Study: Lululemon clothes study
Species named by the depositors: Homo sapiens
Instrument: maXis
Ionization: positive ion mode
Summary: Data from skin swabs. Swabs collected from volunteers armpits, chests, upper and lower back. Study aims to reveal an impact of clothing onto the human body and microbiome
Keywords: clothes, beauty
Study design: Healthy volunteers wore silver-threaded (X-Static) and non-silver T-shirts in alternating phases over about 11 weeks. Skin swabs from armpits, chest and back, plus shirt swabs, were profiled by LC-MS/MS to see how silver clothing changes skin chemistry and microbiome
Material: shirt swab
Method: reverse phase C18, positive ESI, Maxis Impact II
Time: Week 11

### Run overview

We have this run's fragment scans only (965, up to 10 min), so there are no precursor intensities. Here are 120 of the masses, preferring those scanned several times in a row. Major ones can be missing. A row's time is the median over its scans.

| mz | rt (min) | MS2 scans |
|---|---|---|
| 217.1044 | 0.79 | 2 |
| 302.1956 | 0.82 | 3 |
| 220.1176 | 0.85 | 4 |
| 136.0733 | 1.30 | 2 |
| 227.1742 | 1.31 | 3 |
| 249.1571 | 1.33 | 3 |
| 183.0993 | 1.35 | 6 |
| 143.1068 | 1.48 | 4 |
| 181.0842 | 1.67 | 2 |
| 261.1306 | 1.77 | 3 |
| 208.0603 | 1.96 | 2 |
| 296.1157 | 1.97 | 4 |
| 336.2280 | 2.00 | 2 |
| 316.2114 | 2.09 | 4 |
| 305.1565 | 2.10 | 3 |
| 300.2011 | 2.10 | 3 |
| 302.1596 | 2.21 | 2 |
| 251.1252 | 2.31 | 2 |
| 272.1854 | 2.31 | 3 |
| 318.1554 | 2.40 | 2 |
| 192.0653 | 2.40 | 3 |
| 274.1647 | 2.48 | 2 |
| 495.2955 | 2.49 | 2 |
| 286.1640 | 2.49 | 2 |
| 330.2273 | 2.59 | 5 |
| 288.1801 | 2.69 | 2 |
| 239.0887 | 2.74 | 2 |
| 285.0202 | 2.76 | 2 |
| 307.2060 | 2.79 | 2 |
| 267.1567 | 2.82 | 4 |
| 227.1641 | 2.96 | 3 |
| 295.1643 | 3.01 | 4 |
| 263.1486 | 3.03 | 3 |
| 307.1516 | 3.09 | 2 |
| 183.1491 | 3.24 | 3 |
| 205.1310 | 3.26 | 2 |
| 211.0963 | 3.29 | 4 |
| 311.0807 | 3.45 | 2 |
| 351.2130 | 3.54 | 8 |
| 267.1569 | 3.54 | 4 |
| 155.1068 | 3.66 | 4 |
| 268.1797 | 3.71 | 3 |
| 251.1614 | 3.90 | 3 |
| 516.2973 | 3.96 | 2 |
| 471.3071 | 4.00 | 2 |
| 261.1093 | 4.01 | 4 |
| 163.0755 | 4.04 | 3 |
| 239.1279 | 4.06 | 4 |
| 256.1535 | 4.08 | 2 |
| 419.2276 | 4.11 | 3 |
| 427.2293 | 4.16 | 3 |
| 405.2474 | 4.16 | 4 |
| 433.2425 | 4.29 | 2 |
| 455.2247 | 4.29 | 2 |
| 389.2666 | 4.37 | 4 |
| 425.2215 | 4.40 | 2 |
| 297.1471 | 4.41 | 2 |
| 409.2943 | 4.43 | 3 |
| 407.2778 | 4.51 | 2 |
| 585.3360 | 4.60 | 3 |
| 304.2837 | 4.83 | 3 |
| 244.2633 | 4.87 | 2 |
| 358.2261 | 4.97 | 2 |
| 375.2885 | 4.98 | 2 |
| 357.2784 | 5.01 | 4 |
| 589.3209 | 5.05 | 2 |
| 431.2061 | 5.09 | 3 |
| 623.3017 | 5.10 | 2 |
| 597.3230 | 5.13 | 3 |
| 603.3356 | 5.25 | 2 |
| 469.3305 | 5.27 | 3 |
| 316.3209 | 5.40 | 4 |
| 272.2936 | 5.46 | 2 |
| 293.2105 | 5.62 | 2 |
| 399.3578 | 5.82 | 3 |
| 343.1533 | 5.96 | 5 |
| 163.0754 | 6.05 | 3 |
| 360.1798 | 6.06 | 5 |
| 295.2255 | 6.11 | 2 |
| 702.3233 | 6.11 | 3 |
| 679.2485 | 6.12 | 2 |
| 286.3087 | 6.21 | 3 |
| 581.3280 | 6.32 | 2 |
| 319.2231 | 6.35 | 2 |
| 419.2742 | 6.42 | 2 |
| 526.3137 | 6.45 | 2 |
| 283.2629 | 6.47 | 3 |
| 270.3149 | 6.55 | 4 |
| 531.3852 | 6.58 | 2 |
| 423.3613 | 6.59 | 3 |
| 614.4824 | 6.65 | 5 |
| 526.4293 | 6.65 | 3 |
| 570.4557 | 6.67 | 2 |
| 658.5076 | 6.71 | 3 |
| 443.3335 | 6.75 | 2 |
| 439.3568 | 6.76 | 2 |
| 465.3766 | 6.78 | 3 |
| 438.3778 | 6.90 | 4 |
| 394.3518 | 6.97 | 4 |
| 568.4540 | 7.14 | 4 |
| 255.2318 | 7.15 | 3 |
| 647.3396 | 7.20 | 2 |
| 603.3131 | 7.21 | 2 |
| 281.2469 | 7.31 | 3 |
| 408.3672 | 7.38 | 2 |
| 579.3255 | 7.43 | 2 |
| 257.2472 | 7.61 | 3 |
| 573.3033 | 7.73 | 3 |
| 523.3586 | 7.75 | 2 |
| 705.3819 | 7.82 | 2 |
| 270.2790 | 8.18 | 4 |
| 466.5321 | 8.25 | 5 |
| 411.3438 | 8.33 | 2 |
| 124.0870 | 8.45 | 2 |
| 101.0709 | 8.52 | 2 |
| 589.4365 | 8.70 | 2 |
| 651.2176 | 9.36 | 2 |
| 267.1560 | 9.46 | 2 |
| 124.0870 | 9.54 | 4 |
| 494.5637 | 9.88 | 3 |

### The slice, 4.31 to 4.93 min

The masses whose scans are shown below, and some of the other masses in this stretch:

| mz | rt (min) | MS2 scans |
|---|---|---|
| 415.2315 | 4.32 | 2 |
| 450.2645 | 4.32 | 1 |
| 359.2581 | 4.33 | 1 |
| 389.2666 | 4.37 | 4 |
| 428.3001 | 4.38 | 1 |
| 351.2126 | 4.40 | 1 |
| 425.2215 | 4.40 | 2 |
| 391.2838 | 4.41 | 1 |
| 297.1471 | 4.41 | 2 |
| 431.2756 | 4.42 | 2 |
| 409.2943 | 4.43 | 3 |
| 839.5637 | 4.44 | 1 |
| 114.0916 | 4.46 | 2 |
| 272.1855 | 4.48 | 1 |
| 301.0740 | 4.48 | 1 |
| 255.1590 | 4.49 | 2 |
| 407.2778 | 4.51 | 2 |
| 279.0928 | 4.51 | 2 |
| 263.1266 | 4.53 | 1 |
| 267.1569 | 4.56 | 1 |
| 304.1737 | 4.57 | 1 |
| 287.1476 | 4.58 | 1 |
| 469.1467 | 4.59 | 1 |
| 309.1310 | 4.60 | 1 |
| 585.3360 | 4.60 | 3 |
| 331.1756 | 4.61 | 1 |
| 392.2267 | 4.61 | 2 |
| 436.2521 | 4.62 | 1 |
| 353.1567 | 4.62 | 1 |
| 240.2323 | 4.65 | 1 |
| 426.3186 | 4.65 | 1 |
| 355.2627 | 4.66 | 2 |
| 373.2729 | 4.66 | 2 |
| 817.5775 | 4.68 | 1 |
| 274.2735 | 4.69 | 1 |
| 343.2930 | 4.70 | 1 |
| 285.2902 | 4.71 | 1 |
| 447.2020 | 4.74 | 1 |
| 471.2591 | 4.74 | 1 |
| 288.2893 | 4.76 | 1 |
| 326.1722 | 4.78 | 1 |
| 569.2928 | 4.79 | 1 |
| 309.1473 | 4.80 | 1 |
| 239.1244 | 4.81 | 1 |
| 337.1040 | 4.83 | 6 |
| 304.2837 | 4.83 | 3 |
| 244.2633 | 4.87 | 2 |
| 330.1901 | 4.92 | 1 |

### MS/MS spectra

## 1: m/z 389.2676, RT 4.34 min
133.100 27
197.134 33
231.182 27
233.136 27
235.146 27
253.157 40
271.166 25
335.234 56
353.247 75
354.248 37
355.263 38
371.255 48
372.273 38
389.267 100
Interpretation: Composition C24H37O4+; not identified further. Much of the strong signal is not assigned to this ion.

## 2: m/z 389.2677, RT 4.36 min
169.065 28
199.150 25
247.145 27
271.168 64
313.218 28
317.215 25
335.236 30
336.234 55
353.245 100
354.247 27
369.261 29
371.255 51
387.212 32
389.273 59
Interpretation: Tentative composition C24H37O4+.

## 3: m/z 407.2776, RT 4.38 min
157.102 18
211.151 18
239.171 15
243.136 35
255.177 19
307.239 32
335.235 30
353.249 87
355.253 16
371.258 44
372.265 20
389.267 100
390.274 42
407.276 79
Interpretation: Composition C24H39O5+; not identified further. (p = 0.98). Likely class: Steroids and steroid derivatives.
Assigned peaks: 157.102 C12H13+; 211.151 C16H19+; 307.239 C23H31+; 335.235 C24H31O+; 353.249 C24H33O2+ (3 H2O lost); 371.258 C24H35O3+ (2 H2O lost); 389.267 C24H37O4+ (H2O lost); 407.276 C24H39O5+ (precursor)

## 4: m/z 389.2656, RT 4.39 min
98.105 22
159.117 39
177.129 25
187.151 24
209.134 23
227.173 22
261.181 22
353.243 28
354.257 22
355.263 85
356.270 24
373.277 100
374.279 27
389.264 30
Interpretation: Tentative composition C24H37O4+. A better scan would help confirm this. Much of the strong signal is not assigned to this ion.

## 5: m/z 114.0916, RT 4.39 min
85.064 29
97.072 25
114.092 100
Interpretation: Tentative composition C6H12NO+. A better scan would help confirm this. (p = 0.88).
Assigned peaks: 85.064 C5H9O+ (CH3N lost); 114.092 C6H12NO+ (precursor)

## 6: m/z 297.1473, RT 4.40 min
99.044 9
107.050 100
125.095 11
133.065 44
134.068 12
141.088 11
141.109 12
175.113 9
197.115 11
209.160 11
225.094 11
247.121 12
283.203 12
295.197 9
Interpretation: Likely formula C19H20O3 ([M+H]+, ion C19H21O3+). (p = 0.77).
Assigned peaks: 99.044 C5H7O2+; 107.050 C7H7O+; 125.095 C8H13O+; 133.065 C9H9O+; 175.113 C12H15O+; 197.115 C11H17O3+
Chance of each structure for C19H20O3 [M+H]+: Platyphyllenone, O=C(C=CCCc1ccc(O)cc1)CCc1ccc(O)cc1: 0.18; not listed: 0.82

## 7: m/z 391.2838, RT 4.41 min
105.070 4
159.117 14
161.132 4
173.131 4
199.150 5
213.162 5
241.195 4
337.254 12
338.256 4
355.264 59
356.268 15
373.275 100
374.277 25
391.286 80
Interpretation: Composition C24H39O4+; not identified further. (p = 1.00). Likely class: Steroids and steroid derivatives.
Assigned peaks: 105.070 C8H9+; 159.117 C12H15+; 199.150 C15H19+; 213.162 C16H21+; 337.254 C24H33O+ (3 H2O lost); 355.264 C24H35O2+ (2 H2O lost); 373.275 C24H37O3+ (H2O lost); 391.286 C24H39O4+ (precursor)

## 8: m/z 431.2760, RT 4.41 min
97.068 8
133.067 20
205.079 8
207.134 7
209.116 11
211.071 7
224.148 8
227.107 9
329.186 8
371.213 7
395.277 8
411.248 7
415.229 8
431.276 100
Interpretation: Composition C24H40NaO5+; not identified further. This ion alone may not settle the call.

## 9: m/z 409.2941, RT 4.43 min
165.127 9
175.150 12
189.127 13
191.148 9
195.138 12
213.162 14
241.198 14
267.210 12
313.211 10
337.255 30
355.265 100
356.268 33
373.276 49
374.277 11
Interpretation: Composition C24H41O5+; not identified further. (p = 1.00). Likely class: Steroids and steroid derivatives.
Assigned peaks: 165.127 C11H17O+; 175.150 C13H19+; 189.127 C13H17O+; 195.138 C12H19O2+; 213.162 C16H21+; 337.255 C24H33O+; 355.265 C24H35O2+ (3 H2O lost); 373.276 C24H37O3+ (2 H2O lost)
Chance of each structure for C24H40O5 [M+H]+: cholic acid, CC(CCC(=O)O)C1CCC2C3C(O)CC4CC(O)CCC4(C)C3CC(O)C12C: 0.10; Muricholic acid, CC(CCC(=O)O)C1CCC2C3C(O)C(O)C4CC(O)CCC4(C)C3CCC12C: 0.09; 1,3,12-Trihydroxycholan-24-oic acid, CC(CCC(=O)O)C1CCC2C3CCC4CC(O)CC(O)C4(C)C3CC(O)C12C: 0.03; not listed: 0.78

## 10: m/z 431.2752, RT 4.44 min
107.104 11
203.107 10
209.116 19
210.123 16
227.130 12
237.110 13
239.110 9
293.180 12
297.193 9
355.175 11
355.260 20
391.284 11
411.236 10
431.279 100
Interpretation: Composition C24H40NaO5+; not identified further. (p = 0.98). Likely class: Steroids and steroid derivatives. This ion alone may not settle the call.
Assigned peaks: 203.107 C13H15O2+; 227.130 C12H19O4+; 431.279 C24H40NaO5+ (precursor)

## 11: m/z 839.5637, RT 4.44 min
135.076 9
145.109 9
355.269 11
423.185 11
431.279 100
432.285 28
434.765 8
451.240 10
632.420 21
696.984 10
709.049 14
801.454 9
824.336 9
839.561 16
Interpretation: Tentative composition C48H80NaO10+. (p = 0.84).
Assigned peaks: 135.076 C7H12NaO+; 423.185 C25H27O6+; 839.561 C48H80NaO10+ (precursor)

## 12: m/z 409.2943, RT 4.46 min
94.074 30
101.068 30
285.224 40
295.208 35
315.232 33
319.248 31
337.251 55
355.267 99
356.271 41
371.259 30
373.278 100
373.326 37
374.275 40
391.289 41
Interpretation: Tentative composition C24H41O5+.

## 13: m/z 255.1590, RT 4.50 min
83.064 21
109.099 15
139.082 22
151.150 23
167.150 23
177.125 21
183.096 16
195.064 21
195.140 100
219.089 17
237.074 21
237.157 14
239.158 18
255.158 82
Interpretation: Tentative composition C14H23O4+. A better scan would help confirm this. Much of the strong signal is not assigned to this ion.

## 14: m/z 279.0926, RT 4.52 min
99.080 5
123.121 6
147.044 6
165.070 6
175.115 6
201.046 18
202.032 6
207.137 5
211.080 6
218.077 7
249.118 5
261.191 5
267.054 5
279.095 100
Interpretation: Tentative composition C18H16OP+. A better scan would help confirm this.

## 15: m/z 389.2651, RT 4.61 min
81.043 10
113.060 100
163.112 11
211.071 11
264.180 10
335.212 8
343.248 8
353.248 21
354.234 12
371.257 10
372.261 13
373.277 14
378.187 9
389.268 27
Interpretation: Tentative composition C24H37O4+. This ion alone may not settle the call. (p = 0.62).
Assigned peaks: 113.060 C6H9O2+; 163.112 C11H15O+; 353.248 C24H33O2+ (2 H2O lost); 371.257 C24H35O3+ (H2O lost); 389.268 C24H37O4+ (precursor)

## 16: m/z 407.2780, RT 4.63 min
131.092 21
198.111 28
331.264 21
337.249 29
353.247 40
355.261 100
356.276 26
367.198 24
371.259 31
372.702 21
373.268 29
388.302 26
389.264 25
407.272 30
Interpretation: Tentative composition C24H39O5+. Much of the strong signal is not assigned to this ion.

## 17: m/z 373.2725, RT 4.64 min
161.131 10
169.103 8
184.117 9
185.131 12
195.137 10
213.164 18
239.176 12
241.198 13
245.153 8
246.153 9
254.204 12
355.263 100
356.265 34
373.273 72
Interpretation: Composition C24H37O3+; not identified further. (p = 0.97). Likely class: Steroids and steroid derivatives.
Assigned peaks: 161.131 C12H17+; 169.103 C13H13+; 185.131 C14H17+; 195.137 C12H19O2+; 213.164 C16H21+; 241.198 C18H25+; 245.153 C16H21O2+; 355.263 C24H35O2+ (H2O lost); 373.273 C24H37O3+ (precursor)

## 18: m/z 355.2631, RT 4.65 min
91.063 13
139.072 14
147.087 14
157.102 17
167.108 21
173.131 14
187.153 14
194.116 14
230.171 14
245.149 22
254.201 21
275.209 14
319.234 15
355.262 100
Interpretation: Composition C24H35O2+; not identified further. This ion alone may not settle the call. Much of the strong signal is not assigned to this ion.

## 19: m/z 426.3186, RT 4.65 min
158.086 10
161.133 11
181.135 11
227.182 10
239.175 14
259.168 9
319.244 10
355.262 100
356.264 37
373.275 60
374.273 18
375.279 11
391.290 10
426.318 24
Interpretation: [M+NH4]+ of C24H40O5; a weak lead is cholic acid, CC(CCC(=O)O)C1CCC2C3C(O)CC4CC(O)CCC4(C)C3CC(O)C12C or something close to it. (p = 0.55). Likely class: Steroids and steroid derivatives.
Assigned peaks: 161.133 C12H17+; 227.182 C17H23+; 355.262 C24H35O2+; 373.275 C24H37O3+ (2 H2O + NH3 lost); 374.273 C23H36NO3+; 426.318 C24H44NO5+ (precursor)
Chance of each structure for C24H40O5 [M+NH4]+: cholic acid, CC(CCC(=O)O)C1CCC2C3C(O)CC4CC(O)CCC4(C)C3CC(O)C12C: 0.08; 1,3,12-Trihydroxycholan-24-oic acid, CC(CCC(=O)O)C1CCC2C3CCC4CC(O)CC(O)C4(C)C3CC(O)C12C: 0.06; 1beta,3alpha,7alpha-Trihydroxy-5beta-cholan-24-oic Acid, CC(CCC(=O)O)C1CCC2C3C(O)CC4CC(O)CC(O)C4(C)C3CCC12C: 0.04; avicholic acid, CC(CCC(=O)O)C1C(O)CC2C3C(O)CC4CC(O)CCC4(C)C3CCC21C: 0.03; not listed: 0.79

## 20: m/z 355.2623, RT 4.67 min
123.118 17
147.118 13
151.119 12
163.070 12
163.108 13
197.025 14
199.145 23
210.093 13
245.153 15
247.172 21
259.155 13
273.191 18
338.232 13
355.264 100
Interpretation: Composition C24H35O2+; not identified further. This ion alone may not settle the call. Much of the strong signal is not assigned to this ion.

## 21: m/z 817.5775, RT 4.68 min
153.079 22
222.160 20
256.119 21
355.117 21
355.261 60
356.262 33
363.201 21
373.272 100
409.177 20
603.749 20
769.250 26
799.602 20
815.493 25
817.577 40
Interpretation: Appears at about the same time as scan 19, and together they fit one molecule, C24H40O5, as [M+NH4]+ there and [2M+H]+ here. So this ion is probably C48H81O10+.

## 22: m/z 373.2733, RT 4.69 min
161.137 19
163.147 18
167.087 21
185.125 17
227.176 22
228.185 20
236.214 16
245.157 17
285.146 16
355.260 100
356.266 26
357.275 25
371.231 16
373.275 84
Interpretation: Comes out with scan 19, and the two masses fit one molecule, C24H40O5, as [M+NH4]+ there and [M+H-2H2O]+ here. That would make the ion C24H37O3+.

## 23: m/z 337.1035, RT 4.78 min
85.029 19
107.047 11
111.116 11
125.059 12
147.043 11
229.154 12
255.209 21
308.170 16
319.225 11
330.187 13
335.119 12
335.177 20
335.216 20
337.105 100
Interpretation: Composition C18H18NaO5+; not identified further. This ion alone may not settle the call.

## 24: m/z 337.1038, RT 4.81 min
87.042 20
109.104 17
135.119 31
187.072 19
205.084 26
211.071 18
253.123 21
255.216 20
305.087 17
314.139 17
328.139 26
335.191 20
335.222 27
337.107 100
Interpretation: Composition C18H18NaO5+; not identified further. This ion alone may not settle the call.

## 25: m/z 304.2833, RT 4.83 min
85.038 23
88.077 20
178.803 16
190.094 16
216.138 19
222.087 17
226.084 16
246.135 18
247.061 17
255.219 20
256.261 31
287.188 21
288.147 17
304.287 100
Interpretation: Tentative composition C17H38NO3+. A better scan would help confirm this. Much of the strong signal is not assigned to this ion.

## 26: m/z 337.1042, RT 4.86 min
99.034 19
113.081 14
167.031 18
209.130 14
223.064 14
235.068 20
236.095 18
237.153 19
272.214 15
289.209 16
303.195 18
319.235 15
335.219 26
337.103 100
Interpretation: Composition C18H18NaO5+; not identified further. This ion alone may not settle the call. Much of the strong signal is not assigned to this ion.

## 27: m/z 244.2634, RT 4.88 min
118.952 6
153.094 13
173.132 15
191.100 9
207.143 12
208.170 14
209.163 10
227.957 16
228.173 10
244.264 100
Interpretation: Tentative composition C15H34NO+. A better scan would help confirm this.

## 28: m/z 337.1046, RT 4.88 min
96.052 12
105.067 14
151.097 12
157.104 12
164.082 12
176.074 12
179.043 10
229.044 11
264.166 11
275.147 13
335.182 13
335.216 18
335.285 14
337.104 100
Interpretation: Composition C18H18NaO5+; not identified further. This ion alone may not settle the call.

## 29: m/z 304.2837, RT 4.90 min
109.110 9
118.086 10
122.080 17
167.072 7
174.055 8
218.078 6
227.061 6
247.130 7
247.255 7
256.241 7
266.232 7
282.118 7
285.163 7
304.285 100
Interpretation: Tentative composition C17H38NO3+. A better scan would help confirm this.

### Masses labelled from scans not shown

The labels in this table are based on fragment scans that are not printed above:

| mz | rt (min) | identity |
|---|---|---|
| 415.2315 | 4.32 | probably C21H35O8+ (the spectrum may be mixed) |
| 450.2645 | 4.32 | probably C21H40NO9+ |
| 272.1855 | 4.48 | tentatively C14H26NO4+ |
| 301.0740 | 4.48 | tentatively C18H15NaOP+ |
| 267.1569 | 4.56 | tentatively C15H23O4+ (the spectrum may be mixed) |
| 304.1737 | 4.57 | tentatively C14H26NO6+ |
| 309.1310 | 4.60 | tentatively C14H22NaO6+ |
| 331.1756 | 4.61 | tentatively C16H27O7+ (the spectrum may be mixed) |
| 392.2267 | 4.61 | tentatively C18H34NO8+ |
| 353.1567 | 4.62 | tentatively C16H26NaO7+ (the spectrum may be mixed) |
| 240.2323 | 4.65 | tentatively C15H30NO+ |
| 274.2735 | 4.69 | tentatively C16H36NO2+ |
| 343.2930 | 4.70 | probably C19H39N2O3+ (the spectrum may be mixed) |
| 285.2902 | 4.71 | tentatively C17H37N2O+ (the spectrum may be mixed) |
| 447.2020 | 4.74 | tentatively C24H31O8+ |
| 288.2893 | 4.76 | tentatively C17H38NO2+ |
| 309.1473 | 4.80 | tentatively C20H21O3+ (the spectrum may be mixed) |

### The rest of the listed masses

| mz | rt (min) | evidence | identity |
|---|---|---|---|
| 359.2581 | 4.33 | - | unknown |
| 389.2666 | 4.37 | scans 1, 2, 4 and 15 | probably C24H37O4+ (the spectrum may be mixed) |
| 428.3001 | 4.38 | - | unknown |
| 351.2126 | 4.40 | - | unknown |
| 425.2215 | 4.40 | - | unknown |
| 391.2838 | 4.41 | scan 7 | C24H39O4+ |
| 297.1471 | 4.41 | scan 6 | probably C19H20O3 [M+H]+ |
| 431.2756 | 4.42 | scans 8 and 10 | probably C24H40NaO5+ |
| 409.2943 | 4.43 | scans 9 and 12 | C24H41O5+ |
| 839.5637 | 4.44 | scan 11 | tentatively C48H80NaO10+ |
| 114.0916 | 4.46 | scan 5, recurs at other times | tentatively C6H12NO+ (perhaps background, or a peak's tail) |
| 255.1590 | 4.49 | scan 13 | tentatively C14H23O4+ (the spectrum may be mixed) |
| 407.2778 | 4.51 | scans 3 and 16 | C24H39O5+ |
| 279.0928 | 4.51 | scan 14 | tentatively C18H16OP+ |
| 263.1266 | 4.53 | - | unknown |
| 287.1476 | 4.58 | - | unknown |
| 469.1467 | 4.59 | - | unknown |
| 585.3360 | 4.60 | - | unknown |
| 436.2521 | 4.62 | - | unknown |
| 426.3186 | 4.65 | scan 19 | tentatively cholic acid or an isomer, C24H40O5 [M+NH4]+ |
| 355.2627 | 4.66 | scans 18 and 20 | probably C24H35O2+ (the spectrum may be mixed) |
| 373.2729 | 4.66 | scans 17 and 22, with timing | probably [M+H-2H2O]+ of the molecule that gives 426.3186 (tentatively cholic acid or an isomer) |
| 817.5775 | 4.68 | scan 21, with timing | probably [2M+H]+ of the molecule that gives 426.3186 (tentatively cholic acid or an isomer) |
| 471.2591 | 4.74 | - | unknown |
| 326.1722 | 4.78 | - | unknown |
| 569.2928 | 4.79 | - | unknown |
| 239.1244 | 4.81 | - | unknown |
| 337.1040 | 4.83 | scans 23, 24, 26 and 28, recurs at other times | probably C18H18NaO5+ (perhaps background, or a peak's tail) |
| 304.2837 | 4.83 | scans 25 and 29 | tentatively C17H38NO3+ (the spectrum may be mixed) |
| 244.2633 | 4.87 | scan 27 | tentatively C15H34NO+ |
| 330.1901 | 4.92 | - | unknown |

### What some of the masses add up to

- At 4.65 min, 3 masses probably come from one molecule, tentatively cholic acid or an isomer (C24H40O5): 426.3186 [M+NH4]+, 373.2729 [M+H-2H2O]+ and 817.5775 [2M+H]+.